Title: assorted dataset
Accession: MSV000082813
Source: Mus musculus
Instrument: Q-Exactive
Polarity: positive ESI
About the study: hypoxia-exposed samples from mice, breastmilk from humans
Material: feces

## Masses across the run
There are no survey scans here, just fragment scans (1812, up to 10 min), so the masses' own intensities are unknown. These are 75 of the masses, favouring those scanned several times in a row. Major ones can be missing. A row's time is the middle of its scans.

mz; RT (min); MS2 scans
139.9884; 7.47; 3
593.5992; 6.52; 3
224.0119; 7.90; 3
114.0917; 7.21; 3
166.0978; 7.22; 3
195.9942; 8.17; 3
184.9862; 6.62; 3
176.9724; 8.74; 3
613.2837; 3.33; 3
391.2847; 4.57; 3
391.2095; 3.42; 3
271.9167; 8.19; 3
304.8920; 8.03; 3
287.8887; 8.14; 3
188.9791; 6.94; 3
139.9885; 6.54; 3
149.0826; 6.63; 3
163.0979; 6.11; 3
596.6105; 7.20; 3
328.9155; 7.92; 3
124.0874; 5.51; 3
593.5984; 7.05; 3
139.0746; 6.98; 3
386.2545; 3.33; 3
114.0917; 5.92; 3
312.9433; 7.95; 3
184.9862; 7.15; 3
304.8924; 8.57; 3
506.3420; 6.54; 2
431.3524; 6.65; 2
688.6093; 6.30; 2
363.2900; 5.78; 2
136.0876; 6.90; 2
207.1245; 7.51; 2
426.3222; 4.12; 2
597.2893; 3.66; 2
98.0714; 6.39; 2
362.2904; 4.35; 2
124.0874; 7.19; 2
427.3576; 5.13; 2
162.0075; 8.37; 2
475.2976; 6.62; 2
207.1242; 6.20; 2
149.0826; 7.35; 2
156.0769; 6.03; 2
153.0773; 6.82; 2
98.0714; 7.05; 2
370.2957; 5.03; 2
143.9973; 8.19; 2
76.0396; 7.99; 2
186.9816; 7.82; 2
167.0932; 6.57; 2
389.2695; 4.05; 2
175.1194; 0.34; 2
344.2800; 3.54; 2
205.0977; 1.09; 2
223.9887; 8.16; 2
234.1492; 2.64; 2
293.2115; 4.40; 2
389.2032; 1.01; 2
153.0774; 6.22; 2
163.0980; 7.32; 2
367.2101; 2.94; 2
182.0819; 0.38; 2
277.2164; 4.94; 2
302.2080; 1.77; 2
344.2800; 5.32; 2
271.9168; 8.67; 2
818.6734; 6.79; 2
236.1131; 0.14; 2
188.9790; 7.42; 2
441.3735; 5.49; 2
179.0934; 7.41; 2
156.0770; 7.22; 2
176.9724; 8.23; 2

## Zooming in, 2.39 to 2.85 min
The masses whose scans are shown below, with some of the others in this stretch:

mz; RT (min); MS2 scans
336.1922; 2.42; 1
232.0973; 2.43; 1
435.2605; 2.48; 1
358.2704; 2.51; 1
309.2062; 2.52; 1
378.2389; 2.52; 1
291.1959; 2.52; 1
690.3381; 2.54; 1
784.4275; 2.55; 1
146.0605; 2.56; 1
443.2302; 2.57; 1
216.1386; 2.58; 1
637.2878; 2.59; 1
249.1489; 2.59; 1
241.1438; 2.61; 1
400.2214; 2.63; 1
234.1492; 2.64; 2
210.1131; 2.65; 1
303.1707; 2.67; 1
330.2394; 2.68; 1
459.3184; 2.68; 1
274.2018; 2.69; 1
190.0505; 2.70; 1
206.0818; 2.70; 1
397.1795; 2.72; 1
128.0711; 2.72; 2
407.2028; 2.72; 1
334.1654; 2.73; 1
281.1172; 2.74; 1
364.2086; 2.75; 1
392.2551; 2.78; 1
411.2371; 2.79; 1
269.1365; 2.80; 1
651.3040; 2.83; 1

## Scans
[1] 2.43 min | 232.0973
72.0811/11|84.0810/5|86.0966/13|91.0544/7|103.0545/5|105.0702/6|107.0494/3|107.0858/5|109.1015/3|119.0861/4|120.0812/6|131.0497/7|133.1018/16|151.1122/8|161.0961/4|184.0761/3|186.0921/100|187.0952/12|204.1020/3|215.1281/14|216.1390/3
Ion formula C13H14NO3+; adduct and structure open. Estimated probability 0.97.
Chance of each structure for C13H13NO3 [M+H]+: 2-(furan-2-ylamino)-3-phenylpropanoic acid, O=C(O)C(Cc1ccccc1)Nc1ccco1 0.06 | O=C(O)C(Cc1ccccc1)N1CC=CC1=O (in silico) 0.05 | other 0.89
Annotated peaks: m/z 84.0810 C5H10N+ | m/z 91.0544 C7H7+ | m/z 103.0545 C8H7+ | m/z 105.0702 C8H9+ | m/z 107.0858 C8H11+ | m/z 119.0861 C9H11+ | m/z 120.0812 C8H10N+ | m/z 131.0497 C9H7O+ | m/z 133.1018 C10H13+ (loss of C3HNO3) | m/z 161.0961 C11H13O+ (loss of C2HNO2) | m/z 186.0921 C12H12NO+ (loss of CH2O2)

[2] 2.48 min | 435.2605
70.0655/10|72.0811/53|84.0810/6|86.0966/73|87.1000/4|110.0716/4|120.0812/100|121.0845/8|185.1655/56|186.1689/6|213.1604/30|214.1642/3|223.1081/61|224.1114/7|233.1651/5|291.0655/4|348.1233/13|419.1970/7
C22H35N4O5+; most likely C22H34N4O5 as [M+H]+. No structure assigned. Estimated probability 1.00.
Chance of each structure for C22H34N4O5 [M+H]+: CC(C)CC(NC(=O)C(N)C(C)C)C(=O)NC(Cc1ccccc1)C(=O)NCC(=O)O (in silico) 0.12 | CCC(C)C(NC(=O)C(N)C(C)C)C(=O)NC(Cc1ccccc1)C(=O)NCC(=O)O (in silico) 0.03 | other 0.85
Annotated peaks: m/z 70.0655 C4H8N+ | m/z 72.0811 C4H10N+ | m/z 84.0810 C5H10N+ | m/z 86.0966 C5H12N+ | m/z 110.0716 C5H8N3+ | m/z 120.0812 C8H10N+ | m/z 185.1655 C10H21N2O+ | m/z 213.1604 C11H21N2O2+ | m/z 223.1081 C11H15N2O3+ | m/z 233.1651 C14H21N2O+

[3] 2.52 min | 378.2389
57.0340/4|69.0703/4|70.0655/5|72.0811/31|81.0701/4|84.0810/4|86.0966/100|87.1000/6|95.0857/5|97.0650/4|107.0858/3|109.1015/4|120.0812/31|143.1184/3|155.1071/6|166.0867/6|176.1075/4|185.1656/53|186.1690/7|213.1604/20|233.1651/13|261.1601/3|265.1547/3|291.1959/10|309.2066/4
C20H32N3O4+; most likely C20H31N3O4 as [M+H]+. No structure assigned. Estimated probability 0.96.
Chance of each structure for C20H31N3O4 [M+H]+: Ile-Phe-Val, CCC(C)C(N)C(=O)NC(Cc1ccccc1)C(=O)NC(C(=O)O)C(C)C 0.23 | Leu-Phe-Val, CC(C)CC(N)C(=O)NC(Cc1ccccc1)C(=O)NC(C(=O)O)C(C)C 0.05 | Leu-Val-Phe, CC(C)CC(N)C(=O)NC(C(=O)NC(Cc1ccccc1)C(=O)O)C(C)C 0.04 | other 0.68
Annotated peaks: m/z 70.0655 C4H8N+ | m/z 72.0811 C4H10N+ | m/z 84.0810 C5H10N+ | m/z 86.0966 C5H12N+ | m/z 95.0857 C7H11+ | m/z 120.0812 C8H10N+ | m/z 155.1071 C9H15O2+ | m/z 166.0867 C9H12NO2+ | m/z 176.1075 C11H14NO+ | m/z 185.1656 C10H21N2O+ | m/z 213.1604 C11H21N2O2+ | m/z 233.1651 C14H21N2O+ | m/z 291.1959 C18H27O3+ (loss of C2H5N3O)

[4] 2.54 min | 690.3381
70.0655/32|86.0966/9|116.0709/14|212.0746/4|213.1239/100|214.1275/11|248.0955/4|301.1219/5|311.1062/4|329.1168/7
Ion formula C30H52N5O11S+; adduct and structure open. Estimated probability 0.91.
Annotated peaks: m/z 70.0655 C4H8N+ | m/z 86.0966 C5H12N+ | m/z 116.0709 C5H10NO2+ | m/z 213.1239 C10H17N2O3+

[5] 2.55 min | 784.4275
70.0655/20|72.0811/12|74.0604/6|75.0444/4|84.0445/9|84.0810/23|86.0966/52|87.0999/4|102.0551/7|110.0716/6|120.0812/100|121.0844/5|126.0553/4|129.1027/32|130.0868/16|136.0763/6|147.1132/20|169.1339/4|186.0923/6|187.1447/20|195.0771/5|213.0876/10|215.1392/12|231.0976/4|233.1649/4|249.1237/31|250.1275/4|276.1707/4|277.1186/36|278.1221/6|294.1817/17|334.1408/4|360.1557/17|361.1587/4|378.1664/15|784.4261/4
Ion formula C39H58N7O10+; adduct and structure open. Estimated probability 0.96.
Annotated peaks: m/z 70.0655 C4H8N+ | m/z 72.0811 C4H10N+ | m/z 74.0604 C3H8NO+ | m/z 84.0445 C4H6NO+ | m/z 84.0810 C5H10N+ | m/z 86.0966 C5H12N+ | m/z 102.0551 C4H8NO2+ | m/z 110.0716 C5H8N3+ | m/z 120.0812 C8H10N+ | m/z 129.1027 C6H13N2O+ | m/z 130.0868 C6H12NO2+ | m/z 136.0763 C8H10NO+ | m/z 147.1132 C6H15N2O2+ | m/z 169.1339 C9H17N2O+ | m/z 186.0923 C12H12NO+ | m/z 187.1447 C9H19N2O2+ | m/z 195.0771 C9H11N2O3+ | m/z 213.0876 C9H13N2O4+ | m/z 215.1392 C10H19N2O3+ | m/z 231.0976 C9H15N2O5+ | m/z 233.1649 C14H21N2O+ | m/z 249.1237 C13H17N2O3+ | m/z 276.1707 C15H22N3O2+ | m/z 277.1186 C14H17N2O4+ | m/z 294.1817 C15H24N3O3+ | m/z 360.1557 C18H22N3O5+ | m/z 378.1664 C18H24N3O6+ | m/z 784.4261 C39H58N7O10+ precursor

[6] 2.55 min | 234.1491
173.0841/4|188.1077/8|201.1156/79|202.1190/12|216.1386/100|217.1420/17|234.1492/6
Ion formula C14H20NO2+; adduct and structure open. Estimated probability 1.00.
Annotated peaks: m/z 188.1077 C12H14NO+ (loss of C2H6O) | m/z 201.1156 C13H15NO+• | m/z 216.1386 C14H18NO+ (loss of H2O) | m/z 234.1492 C14H20NO2+ precursor

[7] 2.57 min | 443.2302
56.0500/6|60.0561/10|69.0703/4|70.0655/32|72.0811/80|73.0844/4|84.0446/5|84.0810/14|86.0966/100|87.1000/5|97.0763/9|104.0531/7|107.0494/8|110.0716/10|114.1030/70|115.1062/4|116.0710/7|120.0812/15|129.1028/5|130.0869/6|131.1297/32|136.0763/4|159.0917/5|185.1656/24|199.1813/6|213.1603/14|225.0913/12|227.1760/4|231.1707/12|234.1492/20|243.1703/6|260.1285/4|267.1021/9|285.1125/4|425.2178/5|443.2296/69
C23H31N4O5+; most likely C23H30N4O5 as [M+H]+. No structure assigned. Estimated probability 0.91.
Annotated peaks: m/z 56.0500 C3H6N+ | m/z 69.0703 C5H9+ | m/z 70.0655 C4H8N+ | m/z 72.0811 C4H10N+ | m/z 84.0446 C4H6NO+ | m/z 84.0810 C5H10N+ | m/z 86.0966 C5H12N+ | m/z 97.0763 C5H9N2+ | m/z 107.0494 C7H7O+ | m/z 110.0716 C5H8N3+ | m/z 114.1030 C5H12N3+ | m/z 116.0710 C5H10NO2+ | m/z 120.0812 C8H10N+ | m/z 129.1028 C6H13N2O+ | m/z 130.0869 C6H12NO2+ | m/z 131.1297 C5H15N4+ | m/z 159.0917 C10H11N2+ | m/z 185.1656 C10H21N2O+ | m/z 199.1813 C11H23N2O+ | m/z 213.1603 C11H21N2O2+ | m/z 225.0913 C15H13O2+ | m/z 231.1707 C11H23N2O3+ | m/z 234.1492 C14H20NO2+ | m/z 243.1703 C12H23N2O3+ | m/z 260.1285 C15H18NO3+ | m/z 267.1021 C17H15O3+ | m/z 443.2296 C23H31N4O5+ precursor

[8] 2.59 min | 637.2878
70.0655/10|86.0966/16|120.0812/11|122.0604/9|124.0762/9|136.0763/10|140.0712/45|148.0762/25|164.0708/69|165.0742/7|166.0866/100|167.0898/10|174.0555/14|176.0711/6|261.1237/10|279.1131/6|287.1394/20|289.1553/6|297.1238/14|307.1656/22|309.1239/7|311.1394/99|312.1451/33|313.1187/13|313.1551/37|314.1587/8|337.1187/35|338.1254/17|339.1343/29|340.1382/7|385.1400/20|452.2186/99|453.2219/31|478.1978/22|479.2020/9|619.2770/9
C33H41N4O9+; most likely C33H40N4O9 as [M+H]+. No structure assigned. Estimated probability 0.91.
Chance of each structure for C33H40N4O9 [M+H]+: CC1=C(CCC(=O)O)C(=Cc2[nH]c(CC3NC(=O)C(C(O)CO)=C3C)c(C)c2CCC(=O)O)N=C1C=C1NC(=O)C(C)=C1CCO (in silico) 0.06 | Cc1c(C=O)[nH]c(Cc2[nH]c3c(c2C)C(=O)C(C(=O)O)C3c2[nH]c(CC3NC(=O)C(CO)C3C)c(C)c2CCC(=O)O)c1CCO (in silico) 0.05 | other 0.89
Annotated peaks: m/z 70.0655 C4H8N+ | m/z 86.0966 C5H12N+ | m/z 120.0812 C8H10N+ | m/z 122.0604 C7H8NO+ | m/z 124.0762 C7H10NO+ | m/z 136.0763 C8H10NO+ | m/z 140.0712 C7H10NO2+ | m/z 148.0762 C9H10NO+ | m/z 164.0708 C9H10NO2+ | m/z 166.0866 C9H12NO2+ | m/z 174.0555 C10H8NO2+ | m/z 176.0711 C10H10NO2+ | m/z 261.1237 C14H17N2O3+ | m/z 279.1131 C17H15N2O2+ | m/z 287.1394 C16H19N2O3+ | m/z 289.1553 C16H21N2O3+ | m/z 297.1238 C17H17N2O3+ | m/z 307.1656 C16H23N2O4+ | m/z 309.1239 C18H17N2O3+ | m/z 311.1394 C18H19N2O3+ | m/z 313.1187 C17H17N2O4+ | m/z 313.1551 C18H21N2O3+ | m/z 337.1187 C19H17N2O4+ | m/z 338.1254 C16H20NO7+ | m/z 339.1343 C19H19N2O4+ | m/z 385.1400 C20H21N2O6+ | m/z 452.2186 C25H30N3O5+ | m/z 478.1978 C26H28N3O6+ | m/z 619.2770 C33H39N4O8+ (loss of H2O)

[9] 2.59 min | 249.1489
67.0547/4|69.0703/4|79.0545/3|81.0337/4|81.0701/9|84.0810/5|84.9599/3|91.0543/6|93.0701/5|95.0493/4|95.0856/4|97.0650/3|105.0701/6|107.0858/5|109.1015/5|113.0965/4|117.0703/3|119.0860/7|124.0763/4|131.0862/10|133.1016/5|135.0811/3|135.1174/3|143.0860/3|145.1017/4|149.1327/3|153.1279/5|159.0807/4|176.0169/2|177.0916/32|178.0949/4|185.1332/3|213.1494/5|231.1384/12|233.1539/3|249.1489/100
Level 4: C15H21O3+.
Annotated peaks: m/z 67.0547 C5H7+ | m/z 69.0703 C5H9+ | m/z 79.0545 C6H7+ | m/z 81.0337 C5H5O+ | m/z 81.0701 C6H9+ | m/z 91.0543 C7H7+ | m/z 93.0701 C7H9+ | m/z 95.0493 C6H7O+ | m/z 95.0856 C7H11+ | m/z 97.0650 C6H9O+ | m/z 105.0701 C8H9+ | m/z 107.0858 C8H11+ | m/z 109.1015 C8H13+ | m/z 113.0965 C7H13O+ | m/z 117.0703 C9H9+ | m/z 119.0860 C9H11+ | m/z 131.0862 C10H11+ | m/z 133.1016 C10H13+ | m/z 135.0811 C9H11O+ | m/z 135.1174 C10H15+ | m/z 143.0860 C11H11+ | m/z 145.1017 C11H13+ | m/z 149.1327 C11H17+ | m/z 153.1279 C10H17O+ (loss of C5H4O2) | m/z 159.0807 C11H11O+ (loss of C4H10O2) | m/z 177.0916 C11H13O2+ (loss of C4H8O) | m/z 185.1332 C14H17+ (loss of CH2O2 + H2O) | m/z 231.1384 C15H19O2+ (loss of H2O) | m/z 249.1489 C15H21O3+ precursor

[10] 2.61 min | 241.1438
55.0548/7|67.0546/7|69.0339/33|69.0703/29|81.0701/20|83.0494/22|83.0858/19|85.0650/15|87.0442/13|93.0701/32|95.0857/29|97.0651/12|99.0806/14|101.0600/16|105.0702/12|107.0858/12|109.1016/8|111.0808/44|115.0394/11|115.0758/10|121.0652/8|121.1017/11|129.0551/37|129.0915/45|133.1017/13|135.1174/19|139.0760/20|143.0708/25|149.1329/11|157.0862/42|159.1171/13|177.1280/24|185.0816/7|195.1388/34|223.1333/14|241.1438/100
Best formula C13H20O4 as [M+H]+; not identified further.
Annotated peaks: m/z 55.0548 C4H7+ | m/z 67.0546 C5H7+ | m/z 69.0339 C4H5O+ | m/z 69.0703 C5H9+ | m/z 81.0701 C6H9+ | m/z 83.0494 C5H7O+ | m/z 83.0858 C6H11+ | m/z 85.0650 C5H9O+ | m/z 87.0442 C4H7O2+ | m/z 93.0701 C7H9+ | m/z 95.0857 C7H11+ | m/z 97.0651 C6H9O+ | m/z 99.0806 C6H11O+ | m/z 101.0600 C5H9O2+ | m/z 105.0702 C8H9+ | m/z 107.0858 C8H11+ | m/z 109.1016 C8H13+ | m/z 111.0808 C7H11O+ | m/z 115.0394 C5H7O3+ | m/z 115.0758 C6H11O2+ | m/z 121.0652 C8H9O+ | m/z 129.0551 C6H9O3+ | m/z 129.0915 C7H13O2+ | m/z 133.1017 C10H13+ | m/z 135.1174 C10H15+ | m/z 139.0760 C8H11O2+ | m/z 143.0708 C7H11O3+ (loss of C6H10O) | m/z 149.1329 C11H17+ (loss of C2H4O4) | m/z 157.0862 C8H13O3+ (loss of C5H8O) | m/z 159.1171 C12H15+ | m/z 177.1280 C12H17O+ (loss of CH2O2 + H2O) | m/z 185.0816 C9H13O4+ (loss of C4H8) | m/z 195.1388 C12H19O2+ (loss of CH2O2) | m/z 223.1333 C13H19O3+ (loss of H2O) | m/z 241.1438 C13H21O4+ precursor

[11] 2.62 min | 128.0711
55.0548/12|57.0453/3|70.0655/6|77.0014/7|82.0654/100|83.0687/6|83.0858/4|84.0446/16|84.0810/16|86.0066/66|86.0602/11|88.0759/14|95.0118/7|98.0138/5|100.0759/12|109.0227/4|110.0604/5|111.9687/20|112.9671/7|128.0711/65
Ion formula C6H10NO2+; adduct and structure open. Estimated probability 1.00.
Chance of each structure for C6H11NO3 [M+H-H2O]+: Allysine, NC(CCCC=O)C(=O)O 0.07 | 5-oxo-norleucine, CC(=O)CCC(N)C(=O)O 0.04 | 4-amino-5-oxohexanoic acid, CC(=O)C(N)CCC(=O)O 0.04 | other 0.85
Annotated peaks: m/z 55.0548 C4H7+ (loss of C2H3NO2) | m/z 70.0655 C4H8N+ (loss of C2H2O2) | m/z 82.0654 C5H8N+ (loss of CH2O2) | m/z 84.0446 C4H6NO+ (loss of C2H4O) | m/z 84.0810 C5H10N+ (loss of CO2) | m/z 86.0602 C4H8NO+ (loss of C2H2O) | m/z 100.0759 C5H10NO+ (loss of CO) | m/z 110.0604 C6H8NO+ (loss of H2O) | m/z 128.0711 C6H10NO2+ precursor

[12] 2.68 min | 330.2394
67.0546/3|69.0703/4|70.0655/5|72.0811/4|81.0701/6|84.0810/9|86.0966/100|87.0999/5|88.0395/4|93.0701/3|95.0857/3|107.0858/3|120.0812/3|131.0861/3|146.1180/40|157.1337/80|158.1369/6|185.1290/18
C16H32N3O4+; most likely C16H31N3O4 as [M+H]+. No structure assigned. Estimated probability 0.98.
Annotated peaks: m/z 70.0655 C4H8N+ | m/z 81.0701 C6H9+ | m/z 84.0810 C5H10N+ | m/z 86.0966 C5H12N+ | m/z 88.0395 C3H6NO2+ | m/z 146.1180 C7H16NO2+ | m/z 157.1337 C8H17N2O+ | m/z 185.1290 C9H17N2O2+

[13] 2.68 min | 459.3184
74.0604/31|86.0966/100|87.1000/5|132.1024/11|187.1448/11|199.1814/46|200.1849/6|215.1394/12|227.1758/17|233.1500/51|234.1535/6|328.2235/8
C22H43N4O6+; most likely C22H42N4O6 as [M+H]+. No structure assigned. Estimated probability 1.00. Likely class: Polypeptides.
Annotated peaks: m/z 74.0604 C3H8NO+ | m/z 86.0966 C5H12N+ | m/z 132.1024 C6H14NO2+ | m/z 187.1448 C9H19N2O2+ | m/z 199.1814 C11H23N2O+ | m/z 215.1394 C10H19N2O3+ | m/z 227.1758 C12H23N2O2+ | m/z 233.1500 C10H21N2O4+ | m/z 328.2235 C16H30N3O4+

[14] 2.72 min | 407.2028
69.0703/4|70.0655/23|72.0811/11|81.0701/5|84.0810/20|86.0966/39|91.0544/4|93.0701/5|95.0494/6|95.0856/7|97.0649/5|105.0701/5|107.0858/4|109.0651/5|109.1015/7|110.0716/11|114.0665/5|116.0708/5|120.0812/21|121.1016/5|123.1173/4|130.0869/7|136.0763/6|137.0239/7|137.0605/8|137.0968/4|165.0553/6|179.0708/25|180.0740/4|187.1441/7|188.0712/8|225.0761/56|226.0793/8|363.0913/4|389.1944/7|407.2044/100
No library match. Formula: undetermined. By mass alone: 137.0968 C9H13O+, 137.0605 C8H9O2+, 136.0763 C8H10NO+, 130.0869 C6H12NO2+, 123.1173 C9H15+, 120.0812 C8H10N+, 116.0708 C5H10NO2+, 114.0665 C4H8N3O+, 110.0716 C5H8N3+, 109.1015 C8H13+, 109.0651 C7H9O+, 107.0858 C8H11+, 105.0701 C8H9+, 97.0649 C6H9O+, 95.0856 C7H11+, 95.0494 C6H7O+, 93.0701 C7H9+, 91.0544 C7H7+, 86.0966 C5H12N+, 84.0810 C5H10N+, 81.0701 C6H9+, 72.0811 C4H10N+, 70.0655 C4H8N+, 69.0703 C5H9+. Possible markers: 120.0812 (phenylalanine immonium), 110.0716 (histidine immonium), 86.0966 (leucine or isoleucine immonium).

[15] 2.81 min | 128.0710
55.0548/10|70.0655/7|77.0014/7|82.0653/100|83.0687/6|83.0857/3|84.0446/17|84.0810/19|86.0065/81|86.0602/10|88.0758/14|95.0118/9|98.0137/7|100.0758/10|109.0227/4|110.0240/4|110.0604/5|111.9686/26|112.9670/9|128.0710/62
Ion formula C6H10NO2+; adduct and structure open. Estimated probability 1.00.
Chance of each structure for C6H11NO3 [M+H-H2O]+: Allysine, NC(CCCC=O)C(=O)O 0.07 | 5-oxo-norleucine, CC(=O)CCC(N)C(=O)O 0.04 | 4-amino-5-oxohexanoic acid, CC(=O)C(N)CCC(=O)O 0.04 | other 0.85
Annotated peaks: m/z 55.0548 C4H7+ (loss of C2H3NO2) | m/z 70.0655 C4H8N+ (loss of C2H2O2) | m/z 82.0653 C5H8N+ (loss of CH2O2) | m/z 84.0446 C4H6NO+ (loss of C2H4O) | m/z 84.0810 C5H10N+ (loss of CO2) | m/z 86.0602 C4H8NO+ (loss of C2H2O) | m/z 100.0758 C5H10NO+ (loss of CO) | m/z 110.0604 C6H8NO+ (loss of H2O) | m/z 128.0710 C6H10NO2+ precursor

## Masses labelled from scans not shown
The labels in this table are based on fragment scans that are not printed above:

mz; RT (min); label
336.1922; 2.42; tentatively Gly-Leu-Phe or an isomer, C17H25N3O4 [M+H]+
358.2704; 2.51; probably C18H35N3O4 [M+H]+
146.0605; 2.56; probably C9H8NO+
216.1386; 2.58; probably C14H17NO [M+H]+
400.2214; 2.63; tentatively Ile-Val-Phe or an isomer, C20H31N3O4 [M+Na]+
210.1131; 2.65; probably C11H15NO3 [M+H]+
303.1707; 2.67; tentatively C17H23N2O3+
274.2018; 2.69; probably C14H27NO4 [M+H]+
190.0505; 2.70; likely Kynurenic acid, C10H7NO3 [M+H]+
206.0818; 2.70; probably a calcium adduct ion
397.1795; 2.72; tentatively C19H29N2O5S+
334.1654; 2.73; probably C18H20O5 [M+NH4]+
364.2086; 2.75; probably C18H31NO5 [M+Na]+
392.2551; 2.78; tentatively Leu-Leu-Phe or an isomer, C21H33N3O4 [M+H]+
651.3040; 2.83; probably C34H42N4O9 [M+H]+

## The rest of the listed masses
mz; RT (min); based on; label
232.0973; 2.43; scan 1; C13H14NO3+
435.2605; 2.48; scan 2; probably C22H34N4O5 [M+H]+
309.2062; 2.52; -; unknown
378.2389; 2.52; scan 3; probably C20H31N3O4 [M+H]+
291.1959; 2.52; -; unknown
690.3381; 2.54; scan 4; C30H52N5O11S+
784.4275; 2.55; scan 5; C39H58N7O10+
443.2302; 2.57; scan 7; probably C23H30N4O5 [M+H]+
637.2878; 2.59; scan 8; probably C33H40N4O9 [M+H]+
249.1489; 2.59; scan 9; C15H21O3+
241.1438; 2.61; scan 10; probably C13H20O4 [M+H]+
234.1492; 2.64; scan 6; C14H20NO2+
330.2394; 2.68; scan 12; probably C16H31N3O4 [M+H]+
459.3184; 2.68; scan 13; probably C22H42N4O6 [M+H]+
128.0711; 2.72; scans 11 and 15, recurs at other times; C6H10NO2+ (perhaps background, or a peak's tail)
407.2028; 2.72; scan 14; unknown
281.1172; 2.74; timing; probably [M+H-2H2O]+ of the molecule that gives 334.1654 (C18H20O5)
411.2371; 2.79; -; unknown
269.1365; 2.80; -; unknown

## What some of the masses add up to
- At 2.73 min, 2 masses probably come from one molecule, C18H20O5: 334.1654 [M+NH4]+ and 281.1172 [M+H-2H2O]+.